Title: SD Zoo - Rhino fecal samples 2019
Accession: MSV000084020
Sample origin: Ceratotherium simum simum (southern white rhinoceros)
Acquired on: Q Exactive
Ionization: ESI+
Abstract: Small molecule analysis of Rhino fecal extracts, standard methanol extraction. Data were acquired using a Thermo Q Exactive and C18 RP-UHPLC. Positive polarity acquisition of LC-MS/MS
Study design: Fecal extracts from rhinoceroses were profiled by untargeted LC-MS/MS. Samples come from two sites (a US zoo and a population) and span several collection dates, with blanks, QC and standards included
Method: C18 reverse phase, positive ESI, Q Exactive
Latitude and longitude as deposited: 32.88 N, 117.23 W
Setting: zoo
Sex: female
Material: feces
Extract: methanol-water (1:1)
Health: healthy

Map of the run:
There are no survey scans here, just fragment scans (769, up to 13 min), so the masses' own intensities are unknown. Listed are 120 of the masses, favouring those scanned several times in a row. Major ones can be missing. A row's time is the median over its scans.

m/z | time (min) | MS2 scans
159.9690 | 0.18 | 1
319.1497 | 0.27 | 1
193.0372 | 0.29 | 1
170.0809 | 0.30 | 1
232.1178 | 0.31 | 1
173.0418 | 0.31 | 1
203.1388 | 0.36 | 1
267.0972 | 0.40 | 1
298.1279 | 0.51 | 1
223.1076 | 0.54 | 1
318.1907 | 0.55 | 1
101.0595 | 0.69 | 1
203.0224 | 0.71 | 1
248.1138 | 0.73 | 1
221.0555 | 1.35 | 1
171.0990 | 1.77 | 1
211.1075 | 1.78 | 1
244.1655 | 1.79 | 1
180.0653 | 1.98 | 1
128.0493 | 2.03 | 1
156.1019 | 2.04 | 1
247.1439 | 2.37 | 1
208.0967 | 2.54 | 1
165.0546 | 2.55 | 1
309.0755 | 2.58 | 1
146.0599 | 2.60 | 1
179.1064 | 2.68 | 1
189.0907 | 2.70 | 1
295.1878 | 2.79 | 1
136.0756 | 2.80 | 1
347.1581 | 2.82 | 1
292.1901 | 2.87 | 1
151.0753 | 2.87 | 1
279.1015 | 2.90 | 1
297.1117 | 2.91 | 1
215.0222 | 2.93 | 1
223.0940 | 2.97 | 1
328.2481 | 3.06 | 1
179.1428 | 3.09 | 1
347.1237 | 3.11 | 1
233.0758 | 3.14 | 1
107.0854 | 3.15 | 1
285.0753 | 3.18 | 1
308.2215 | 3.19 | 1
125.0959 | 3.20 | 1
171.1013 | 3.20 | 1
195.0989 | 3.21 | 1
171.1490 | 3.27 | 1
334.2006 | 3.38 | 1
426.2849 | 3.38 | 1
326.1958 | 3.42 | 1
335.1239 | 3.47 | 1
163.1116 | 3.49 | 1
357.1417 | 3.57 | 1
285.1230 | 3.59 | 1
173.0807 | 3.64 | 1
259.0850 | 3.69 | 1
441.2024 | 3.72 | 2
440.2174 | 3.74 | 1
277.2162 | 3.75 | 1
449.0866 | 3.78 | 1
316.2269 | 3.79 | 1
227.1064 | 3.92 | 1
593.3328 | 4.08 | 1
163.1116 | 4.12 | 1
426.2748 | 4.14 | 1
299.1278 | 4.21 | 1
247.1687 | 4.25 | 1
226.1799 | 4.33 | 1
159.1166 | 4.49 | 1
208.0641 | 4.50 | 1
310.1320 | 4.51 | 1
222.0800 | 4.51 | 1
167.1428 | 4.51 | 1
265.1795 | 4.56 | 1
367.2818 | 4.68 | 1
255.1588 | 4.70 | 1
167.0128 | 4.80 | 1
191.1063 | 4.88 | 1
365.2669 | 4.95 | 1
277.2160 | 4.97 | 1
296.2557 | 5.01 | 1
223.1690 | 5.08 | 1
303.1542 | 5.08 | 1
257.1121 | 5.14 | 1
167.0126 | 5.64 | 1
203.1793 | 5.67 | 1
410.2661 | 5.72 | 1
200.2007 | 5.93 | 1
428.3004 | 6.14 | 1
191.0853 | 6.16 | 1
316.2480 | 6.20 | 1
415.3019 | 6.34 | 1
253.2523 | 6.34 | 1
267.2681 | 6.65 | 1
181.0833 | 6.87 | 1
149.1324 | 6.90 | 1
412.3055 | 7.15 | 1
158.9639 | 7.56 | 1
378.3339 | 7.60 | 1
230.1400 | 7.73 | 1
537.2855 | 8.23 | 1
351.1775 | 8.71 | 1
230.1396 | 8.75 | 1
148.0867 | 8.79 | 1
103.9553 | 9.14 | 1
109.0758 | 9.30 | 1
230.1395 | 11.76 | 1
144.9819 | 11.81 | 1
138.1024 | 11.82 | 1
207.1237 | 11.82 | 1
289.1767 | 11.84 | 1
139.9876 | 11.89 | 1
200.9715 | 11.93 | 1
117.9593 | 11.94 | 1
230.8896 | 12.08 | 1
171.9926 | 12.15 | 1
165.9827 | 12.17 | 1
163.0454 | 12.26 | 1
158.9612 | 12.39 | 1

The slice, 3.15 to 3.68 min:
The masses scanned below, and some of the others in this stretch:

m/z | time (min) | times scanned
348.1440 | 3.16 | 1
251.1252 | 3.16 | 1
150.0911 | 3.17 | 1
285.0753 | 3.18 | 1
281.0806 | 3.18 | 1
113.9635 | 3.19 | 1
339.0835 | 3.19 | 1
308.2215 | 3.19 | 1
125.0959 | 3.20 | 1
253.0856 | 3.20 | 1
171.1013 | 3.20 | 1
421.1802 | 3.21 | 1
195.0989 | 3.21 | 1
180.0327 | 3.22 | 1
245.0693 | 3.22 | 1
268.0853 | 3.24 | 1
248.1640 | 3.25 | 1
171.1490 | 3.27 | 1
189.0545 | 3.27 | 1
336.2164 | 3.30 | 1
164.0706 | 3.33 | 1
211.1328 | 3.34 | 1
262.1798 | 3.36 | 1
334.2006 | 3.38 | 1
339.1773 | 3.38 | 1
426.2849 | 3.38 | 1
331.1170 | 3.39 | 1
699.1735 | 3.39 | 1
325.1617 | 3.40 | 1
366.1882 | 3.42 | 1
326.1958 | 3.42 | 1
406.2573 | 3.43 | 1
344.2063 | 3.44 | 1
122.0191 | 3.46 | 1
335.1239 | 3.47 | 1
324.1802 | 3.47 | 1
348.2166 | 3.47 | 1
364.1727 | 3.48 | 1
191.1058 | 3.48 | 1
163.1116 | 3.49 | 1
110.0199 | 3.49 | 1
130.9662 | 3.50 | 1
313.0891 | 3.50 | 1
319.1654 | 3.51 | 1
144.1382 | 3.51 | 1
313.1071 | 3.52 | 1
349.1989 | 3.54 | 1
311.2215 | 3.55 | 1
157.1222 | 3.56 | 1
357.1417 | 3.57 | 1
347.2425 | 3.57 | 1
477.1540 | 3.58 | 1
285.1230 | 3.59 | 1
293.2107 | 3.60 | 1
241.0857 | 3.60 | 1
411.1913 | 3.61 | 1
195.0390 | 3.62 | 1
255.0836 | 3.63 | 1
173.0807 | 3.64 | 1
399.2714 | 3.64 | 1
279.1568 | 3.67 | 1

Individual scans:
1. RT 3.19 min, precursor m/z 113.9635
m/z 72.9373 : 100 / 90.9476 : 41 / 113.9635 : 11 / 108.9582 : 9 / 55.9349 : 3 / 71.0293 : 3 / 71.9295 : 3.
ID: Probably not a sample metabolite as such: iron adduct ion, FeC2H4NO+.

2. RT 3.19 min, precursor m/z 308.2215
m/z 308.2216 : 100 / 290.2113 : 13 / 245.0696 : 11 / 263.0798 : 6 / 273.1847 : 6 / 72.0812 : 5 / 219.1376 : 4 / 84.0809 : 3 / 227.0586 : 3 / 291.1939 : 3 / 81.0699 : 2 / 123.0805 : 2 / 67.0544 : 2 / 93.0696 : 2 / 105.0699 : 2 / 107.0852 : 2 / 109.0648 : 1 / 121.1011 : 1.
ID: Best ion formula, uncertain: C18H30NO3+.
Peak assignments:
m/z 67.0544 C5H7+
m/z 72.0812 C4H10N+
m/z 81.0699 C6H9+
m/z 84.0809 C5H10N+
m/z 93.0696 C7H9+
m/z 105.0699 C8H9+
m/z 107.0852 C8H11+
m/z 109.0648 C7H9O+
m/z 121.1011 C9H13+
m/z 123.0805 C8H11O+
m/z 219.1376 C14H19O2+
m/z 273.1847 C18H25O2+
m/z 290.2113 C18H28NO2+
m/z 308.2216 C18H30NO3+ precursor

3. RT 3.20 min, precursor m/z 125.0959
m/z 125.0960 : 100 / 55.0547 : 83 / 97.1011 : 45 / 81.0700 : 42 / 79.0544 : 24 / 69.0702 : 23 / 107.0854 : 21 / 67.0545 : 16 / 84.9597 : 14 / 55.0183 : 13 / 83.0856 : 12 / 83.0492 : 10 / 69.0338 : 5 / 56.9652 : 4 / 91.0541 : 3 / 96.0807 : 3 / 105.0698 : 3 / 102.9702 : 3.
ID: C8H13O+; most likely C8H12O as [M+H]+. No structure assigned.
Peak assignments:
m/z 55.0183 C3H3O+
m/z 55.0547 C4H7+
m/z 67.0545 C5H7+
m/z 69.0338 C4H5O+
m/z 69.0702 C5H9+
m/z 79.0544 C6H7+
m/z 81.0700 C6H9+
m/z 83.0492 C5H7O+
m/z 83.0856 C6H11+
m/z 97.1011 C7H13+
m/z 107.0854 C8H11+
m/z 125.0960 C8H13O+ precursor

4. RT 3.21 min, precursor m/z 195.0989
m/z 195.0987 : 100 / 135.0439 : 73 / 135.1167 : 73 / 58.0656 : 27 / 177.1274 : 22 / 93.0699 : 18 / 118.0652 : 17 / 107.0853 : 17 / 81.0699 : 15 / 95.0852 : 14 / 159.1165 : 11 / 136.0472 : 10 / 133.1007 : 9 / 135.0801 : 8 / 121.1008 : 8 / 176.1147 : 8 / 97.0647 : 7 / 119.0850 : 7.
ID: Best ion formula, uncertain: C9H16NaO3+. The call may need more than this one scan.

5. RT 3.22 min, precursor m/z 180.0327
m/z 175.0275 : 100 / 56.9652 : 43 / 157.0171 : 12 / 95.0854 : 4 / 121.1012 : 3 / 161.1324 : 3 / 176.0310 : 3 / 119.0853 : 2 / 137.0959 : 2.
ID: Probably not a sample metabolite as such: calcium adduct ion, CaC7H10NO2+.

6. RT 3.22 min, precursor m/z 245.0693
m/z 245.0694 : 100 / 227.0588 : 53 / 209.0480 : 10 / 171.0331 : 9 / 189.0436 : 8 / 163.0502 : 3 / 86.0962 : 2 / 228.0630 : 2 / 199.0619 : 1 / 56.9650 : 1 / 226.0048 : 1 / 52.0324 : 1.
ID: Likely metal adduct ion.

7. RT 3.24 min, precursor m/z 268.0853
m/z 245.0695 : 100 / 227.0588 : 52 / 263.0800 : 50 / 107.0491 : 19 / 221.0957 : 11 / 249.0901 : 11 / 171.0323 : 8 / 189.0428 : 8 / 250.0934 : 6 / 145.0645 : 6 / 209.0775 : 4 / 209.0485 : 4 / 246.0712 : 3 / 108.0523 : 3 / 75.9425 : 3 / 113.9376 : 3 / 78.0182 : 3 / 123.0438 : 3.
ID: By mass alone: 145.0645 C10H9O+, 107.0491 C7H7O+. No formula scored well. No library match.

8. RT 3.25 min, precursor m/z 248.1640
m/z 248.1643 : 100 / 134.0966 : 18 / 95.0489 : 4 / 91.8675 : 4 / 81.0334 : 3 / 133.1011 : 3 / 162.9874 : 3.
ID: C15H22NO2+; most likely C15H21NO2 as [M+H]+. No structure assigned.
Peak assignments:
m/z 81.0334 C5H5O+
m/z 95.0489 C6H7O+
m/z 133.1011 C10H13+
m/z 134.0966 C9H12N+
m/z 248.1643 C15H22NO2+ precursor

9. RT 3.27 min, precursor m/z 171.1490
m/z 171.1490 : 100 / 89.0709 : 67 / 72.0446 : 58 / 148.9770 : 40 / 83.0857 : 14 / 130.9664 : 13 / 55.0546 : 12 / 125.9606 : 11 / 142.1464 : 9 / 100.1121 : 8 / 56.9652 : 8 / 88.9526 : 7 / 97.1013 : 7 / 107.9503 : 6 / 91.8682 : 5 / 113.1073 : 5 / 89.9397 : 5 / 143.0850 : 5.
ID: Tentatively 3-Cyclohexyl-1,1-dimethylurea, CN(C)C(=O)NC1CCCCC1 (C9H18N2O, [M+H]+).
Possible structures for C9H18N2O [M+H]+ (probability):
0.57 3-Cyclohexyl-1,1-dimethylurea, CN(C)C(=O)NC1CCCCC1
0.43 something else
Peak assignments:
m/z 55.0546 C4H7+
m/z 72.0446 C3H6NO+
m/z 83.0857 C6H11+
m/z 89.0709 C3H9N2O+
m/z 97.1013 C7H13+
m/z 100.1121 C6H14N+
m/z 113.1073 C6H13N2+
m/z 171.1490 C9H19N2O+ precursor

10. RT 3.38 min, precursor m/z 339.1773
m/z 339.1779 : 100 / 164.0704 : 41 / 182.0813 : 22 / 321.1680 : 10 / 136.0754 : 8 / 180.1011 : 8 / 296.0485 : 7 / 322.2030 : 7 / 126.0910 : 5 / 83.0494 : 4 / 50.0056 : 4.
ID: Best ion formula, uncertain: C16H28NaO6+. A better scan would help confirm this.

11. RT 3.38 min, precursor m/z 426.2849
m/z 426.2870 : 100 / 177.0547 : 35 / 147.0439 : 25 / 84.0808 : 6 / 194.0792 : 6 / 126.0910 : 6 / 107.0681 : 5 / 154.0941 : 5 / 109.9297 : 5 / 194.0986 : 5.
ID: Best ion formula, uncertain: C23H40NO6+. A better scan would help confirm this.
Peak assignments:
m/z 84.0808 C5H10N+
m/z 126.0910 C7H12NO+
m/z 147.0439 C9H7O2+
m/z 177.0547 C10H9O3+
m/z 426.2870 C23H40NO6+ precursor

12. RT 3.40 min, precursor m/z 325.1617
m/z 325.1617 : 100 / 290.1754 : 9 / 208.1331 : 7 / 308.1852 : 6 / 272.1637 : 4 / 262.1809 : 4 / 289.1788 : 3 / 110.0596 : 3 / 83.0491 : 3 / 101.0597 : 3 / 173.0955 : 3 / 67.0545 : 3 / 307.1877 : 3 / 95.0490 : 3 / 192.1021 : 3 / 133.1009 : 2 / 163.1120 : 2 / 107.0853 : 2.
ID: Best ion formula, uncertain: C15H26NaO6+. A better scan would help confirm this.

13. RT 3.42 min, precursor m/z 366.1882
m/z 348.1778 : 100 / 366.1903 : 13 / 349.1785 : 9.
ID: Best ion formula, uncertain: C17H29NNaO6+. This ion alone may not settle the call.
Peak assignments:
m/z 348.1778 C17H27NNaO5+
m/z 366.1903 C17H29NNaO6+ precursor

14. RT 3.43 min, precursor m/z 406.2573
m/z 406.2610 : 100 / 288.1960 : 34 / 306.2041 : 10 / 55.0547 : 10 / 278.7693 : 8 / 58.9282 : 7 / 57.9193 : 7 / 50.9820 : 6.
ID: Best ion formula, uncertain: C23H36NO5+. A better scan would help confirm this.
Peak assignments:
m/z 55.0547 C4H7+
m/z 288.1960 C18H26NO2+
m/z 406.2610 C23H36NO5+ precursor

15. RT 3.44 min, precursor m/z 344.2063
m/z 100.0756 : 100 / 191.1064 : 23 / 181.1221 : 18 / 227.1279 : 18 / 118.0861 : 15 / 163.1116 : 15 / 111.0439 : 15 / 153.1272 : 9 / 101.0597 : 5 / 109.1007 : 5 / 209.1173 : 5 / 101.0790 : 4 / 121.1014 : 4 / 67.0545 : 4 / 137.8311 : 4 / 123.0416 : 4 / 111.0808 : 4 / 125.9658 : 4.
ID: C17H30NO6+; most likely C17H29NO6 as [M+H]+. No structure assigned.
Peak assignments:
m/z 67.0545 C5H7+
m/z 100.0756 C5H10NO+
m/z 101.0597 C5H9O2+
m/z 109.1007 C8H13+
m/z 111.0439 C6H7O2+
m/z 118.0861 C5H12NO2+
m/z 121.1014 C9H13+
m/z 153.1272 C10H17O+
m/z 163.1116 C11H15O+
m/z 181.1221 C11H17O2+
m/z 209.1173 C12H17O3+
m/z 227.1279 C12H19O4+

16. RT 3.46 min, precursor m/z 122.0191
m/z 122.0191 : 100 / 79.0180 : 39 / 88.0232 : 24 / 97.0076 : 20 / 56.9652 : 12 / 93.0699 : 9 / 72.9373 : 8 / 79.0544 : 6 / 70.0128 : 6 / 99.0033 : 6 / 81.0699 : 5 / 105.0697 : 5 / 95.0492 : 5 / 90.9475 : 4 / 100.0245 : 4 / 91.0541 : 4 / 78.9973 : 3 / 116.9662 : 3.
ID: No formula scored well. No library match.

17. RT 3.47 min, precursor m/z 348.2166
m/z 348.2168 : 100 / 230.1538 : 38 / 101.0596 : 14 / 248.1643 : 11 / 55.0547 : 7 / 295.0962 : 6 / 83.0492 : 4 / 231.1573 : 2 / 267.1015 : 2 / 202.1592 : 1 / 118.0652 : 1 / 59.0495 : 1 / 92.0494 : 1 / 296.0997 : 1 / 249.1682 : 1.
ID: Best ion formula, uncertain: C20H30NO4+.
Possible structures for C20H30NO4 [M]+ (probability):
0.13 O=C(O)CCCCCCCC=Cc1cccc[n+]1CCCCC(=O)O (in silico)
0.04 O=C(O)CCCCCCCC=Cc1ccc[n+](CCCCC(=O)O)c1 (in silico)
0.83 something else
Peak assignments:
m/z 55.0547 C4H7+
m/z 83.0492 C5H7O+
m/z 101.0596 C5H9O2+
m/z 230.1538 C15H20NO+
m/z 248.1643 C15H22NO2+
m/z 348.2168 C20H30NO4+ precursor

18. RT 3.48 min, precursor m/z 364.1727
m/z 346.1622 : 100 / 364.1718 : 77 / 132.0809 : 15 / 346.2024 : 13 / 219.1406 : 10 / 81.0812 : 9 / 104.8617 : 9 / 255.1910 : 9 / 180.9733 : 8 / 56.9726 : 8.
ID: Best ion formula, uncertain: C17H27NNaO6+. A better scan would help confirm this.
Peak assignments:
m/z 132.0809 C9H10N+
m/z 346.1622 C17H25NNaO5+
m/z 364.1718 C17H27NNaO6+ precursor

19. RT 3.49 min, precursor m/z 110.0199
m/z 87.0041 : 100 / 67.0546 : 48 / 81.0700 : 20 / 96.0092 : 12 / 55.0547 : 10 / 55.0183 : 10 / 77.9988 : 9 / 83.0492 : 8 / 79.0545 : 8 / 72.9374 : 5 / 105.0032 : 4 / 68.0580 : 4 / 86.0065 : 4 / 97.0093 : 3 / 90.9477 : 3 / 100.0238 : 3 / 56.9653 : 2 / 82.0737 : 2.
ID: Likely inorganic or metal-containing ion. A better scan would help confirm this.

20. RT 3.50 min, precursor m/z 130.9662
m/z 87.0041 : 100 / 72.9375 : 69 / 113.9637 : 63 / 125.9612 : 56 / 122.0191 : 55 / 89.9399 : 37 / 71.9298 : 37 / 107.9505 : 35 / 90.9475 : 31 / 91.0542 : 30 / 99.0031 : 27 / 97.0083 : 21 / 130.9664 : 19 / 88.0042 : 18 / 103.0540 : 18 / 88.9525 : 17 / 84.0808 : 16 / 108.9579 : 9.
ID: Probably not a sample metabolite as such: iron adduct ion, FeC2H5NO2+.

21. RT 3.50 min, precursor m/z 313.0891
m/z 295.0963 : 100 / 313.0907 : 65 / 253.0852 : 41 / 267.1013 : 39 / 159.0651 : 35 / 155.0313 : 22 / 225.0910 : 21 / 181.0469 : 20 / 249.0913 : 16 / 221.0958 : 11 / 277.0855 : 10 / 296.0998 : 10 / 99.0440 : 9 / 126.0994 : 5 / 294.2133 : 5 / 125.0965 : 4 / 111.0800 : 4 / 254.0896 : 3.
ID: C12H18NaO8+; most likely C12H18O8 as [M+Na]+. No structure assigned. Some main peaks are unassigned, so the spectrum may be mixed.

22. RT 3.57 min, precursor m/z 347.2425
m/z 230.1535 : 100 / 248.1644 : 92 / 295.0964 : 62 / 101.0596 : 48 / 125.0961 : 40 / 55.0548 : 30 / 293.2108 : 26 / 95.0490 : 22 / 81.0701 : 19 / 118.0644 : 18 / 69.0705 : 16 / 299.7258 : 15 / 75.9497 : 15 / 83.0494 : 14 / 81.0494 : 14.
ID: Best ion formula, uncertain: C18H35O6+. A better scan would help confirm this.

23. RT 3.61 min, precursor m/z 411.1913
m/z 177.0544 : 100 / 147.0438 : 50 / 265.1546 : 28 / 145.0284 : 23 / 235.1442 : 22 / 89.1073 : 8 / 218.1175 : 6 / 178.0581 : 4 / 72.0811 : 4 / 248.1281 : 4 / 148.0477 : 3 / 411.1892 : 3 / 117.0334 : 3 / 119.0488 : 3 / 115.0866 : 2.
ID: Likely COc1cc(C=CC(=O)NCCCCNC(=O)C=Cc2ccc(O)cc2)ccc1O (C23H26N2O5, [M+H]+). Class: Cinnamic acids and derivatives.
Possible structures for C23H26N2O5 [M+H]+ (probability):
0.73 COc1cc(C=CC(=O)NCCCCNC(=O)C=Cc2ccc(O)cc2)ccc1O
0.04 Coumaroyl feruloylputrescine, COc1cc(C=CC(=O)N(CCCCN)C(=O)C=Cc2ccc(O)cc2)ccc1O
0.23 something else
Peak assignments:
m/z 72.0811 C4H10N+
m/z 89.1073 C4H13N2+
m/z 145.0284 C9H5O2+
m/z 147.0438 C9H7O2+ coumaroyl acylium
m/z 177.0544 C10H9O3+ feruloyl acylium
m/z 218.1175 C13H16NO2+ (piece *CCCCNC(=O)C=Cc1ccc(O)cc1)
m/z 235.1442 C13H19N2O2+ (piece *NCCCCNC(=O)C=Cc1ccc(O)cc1)
m/z 265.1546 C14H21N2O3+
m/z 411.1892 C23H27N2O5+ precursor

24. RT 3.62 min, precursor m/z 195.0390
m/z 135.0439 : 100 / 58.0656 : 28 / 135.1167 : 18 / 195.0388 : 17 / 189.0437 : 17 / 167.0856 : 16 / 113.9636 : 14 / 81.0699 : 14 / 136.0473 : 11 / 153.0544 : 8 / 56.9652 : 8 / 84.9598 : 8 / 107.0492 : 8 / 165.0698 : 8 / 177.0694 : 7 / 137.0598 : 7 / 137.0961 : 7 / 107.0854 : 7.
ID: No formula scored well. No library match.

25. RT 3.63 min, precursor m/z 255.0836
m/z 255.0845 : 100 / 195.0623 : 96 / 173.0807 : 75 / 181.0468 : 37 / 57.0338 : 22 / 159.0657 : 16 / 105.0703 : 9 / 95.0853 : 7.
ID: Tentatively 1,3-diacetyloxypropan-2-yl propanoate, CCC(=O)OC(COC(C)=O)COC(C)=O or a related isomer (C10H16O6, [M+Na]+).
Possible structures for C10H16O6 [M+Na]+ (probability):
0.23 1,3-diacetyloxypropan-2-yl propanoate, CCC(=O)OC(COC(C)=O)COC(C)=O
0.16 Glycerol 1-propanoate diacetate, CCC(=O)OCC(COC(C)=O)OC(C)=O
0.61 something else
Peak assignments:
m/z 57.0338 C3H5O+
m/z 95.0853 C7H11+
m/z 105.0703 C8H9+
m/z 159.0657 C7H11O4+
m/z 173.0807 C8H13O4+
m/z 181.0468 C7H10NaO4+
m/z 195.0623 C8H12NaO4+
m/z 255.0845 C10H16NaO6+ precursor

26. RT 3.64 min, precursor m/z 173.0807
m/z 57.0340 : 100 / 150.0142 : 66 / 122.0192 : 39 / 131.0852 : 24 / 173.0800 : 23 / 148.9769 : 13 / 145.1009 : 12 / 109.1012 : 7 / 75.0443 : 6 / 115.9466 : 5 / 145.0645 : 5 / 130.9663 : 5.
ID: Best ion formula, uncertain: C8H13O4+.

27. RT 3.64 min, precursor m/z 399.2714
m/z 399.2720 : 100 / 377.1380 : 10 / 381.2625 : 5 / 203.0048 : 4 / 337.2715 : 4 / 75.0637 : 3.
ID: Best ion formula, uncertain: C20H40NaO6+.

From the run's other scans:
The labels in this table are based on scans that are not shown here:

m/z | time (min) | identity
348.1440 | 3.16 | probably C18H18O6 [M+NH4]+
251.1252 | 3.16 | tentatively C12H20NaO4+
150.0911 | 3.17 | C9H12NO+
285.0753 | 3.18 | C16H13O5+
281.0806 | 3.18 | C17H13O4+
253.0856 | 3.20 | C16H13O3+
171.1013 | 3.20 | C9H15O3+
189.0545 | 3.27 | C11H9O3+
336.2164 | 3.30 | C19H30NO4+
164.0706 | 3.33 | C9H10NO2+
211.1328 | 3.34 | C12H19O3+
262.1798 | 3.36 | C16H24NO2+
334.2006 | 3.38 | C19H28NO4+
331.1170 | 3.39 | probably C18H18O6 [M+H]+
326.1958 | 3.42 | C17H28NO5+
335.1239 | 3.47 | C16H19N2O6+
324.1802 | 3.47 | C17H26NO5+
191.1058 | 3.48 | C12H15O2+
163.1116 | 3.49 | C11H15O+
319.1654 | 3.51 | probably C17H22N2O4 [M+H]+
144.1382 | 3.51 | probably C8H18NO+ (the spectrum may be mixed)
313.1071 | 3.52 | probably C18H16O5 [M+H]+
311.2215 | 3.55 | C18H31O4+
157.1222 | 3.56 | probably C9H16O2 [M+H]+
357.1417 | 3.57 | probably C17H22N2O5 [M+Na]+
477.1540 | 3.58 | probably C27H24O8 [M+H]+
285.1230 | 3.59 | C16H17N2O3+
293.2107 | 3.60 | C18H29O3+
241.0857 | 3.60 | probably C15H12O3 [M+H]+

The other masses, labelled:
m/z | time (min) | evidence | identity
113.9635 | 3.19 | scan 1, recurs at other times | probably an iron adduct ion (perhaps background, or a peak's tail)
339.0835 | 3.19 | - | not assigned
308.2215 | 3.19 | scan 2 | tentatively C18H30NO3+
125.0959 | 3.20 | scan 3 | probably C8H12O [M+H]+
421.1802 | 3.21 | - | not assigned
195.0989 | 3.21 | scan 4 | tentatively C9H16NaO3+
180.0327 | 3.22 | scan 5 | probably a calcium adduct ion
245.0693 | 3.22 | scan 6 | probably a metal adduct ion
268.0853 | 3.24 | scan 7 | not assigned
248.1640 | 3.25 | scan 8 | probably C15H21NO2 [M+H]+
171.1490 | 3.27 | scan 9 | tentatively 3-Cyclohexyl-1,1-dimethylurea, C9H18N2O [M+H]+
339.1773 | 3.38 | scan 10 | tentatively C16H28NaO6+
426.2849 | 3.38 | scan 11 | tentatively C23H40NO6+
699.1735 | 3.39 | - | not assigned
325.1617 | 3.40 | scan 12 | tentatively C15H26NaO6+
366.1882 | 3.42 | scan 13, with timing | probably [M+Na]+ of the molecule that gives 344.2063 (C17H29NO6)
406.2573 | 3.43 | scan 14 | tentatively C23H36NO5+
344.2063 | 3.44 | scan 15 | probably C17H29NO6 [M+H]+
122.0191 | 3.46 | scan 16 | not assigned
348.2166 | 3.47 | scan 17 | tentatively C20H30NO4+
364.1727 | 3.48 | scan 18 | tentatively C17H27NNaO6+
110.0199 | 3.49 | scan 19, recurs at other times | probably an inorganic or metal-containing ion (perhaps background, or a peak's tail)
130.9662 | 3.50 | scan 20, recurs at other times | probably an iron adduct ion (perhaps background, or a peak's tail)
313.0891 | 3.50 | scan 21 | probably C12H18O8 [M+Na]+ (the spectrum may be mixed)
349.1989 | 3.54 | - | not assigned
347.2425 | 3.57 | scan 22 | tentatively C18H35O6+
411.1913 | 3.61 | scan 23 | likely COc1cc(C=CC(=O)NCCCCNC(=O)C=Cc2ccc(O)cc2)ccc1O, C23H26N2O5 [M+H]+
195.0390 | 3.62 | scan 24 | not assigned
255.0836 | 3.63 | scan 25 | tentatively 1,3-diacetyloxypropan-2-yl propanoate or an isomer, C10H16O6 [M+Na]+
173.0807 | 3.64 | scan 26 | tentatively C8H13O4+
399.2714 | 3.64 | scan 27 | tentatively C20H40NaO6+
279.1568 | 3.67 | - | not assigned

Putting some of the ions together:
- At 3.44 min, 2 masses probably come from one molecule, C17H29NO6: 344.2063 [M+H]+ and 366.1882 [M+Na]+.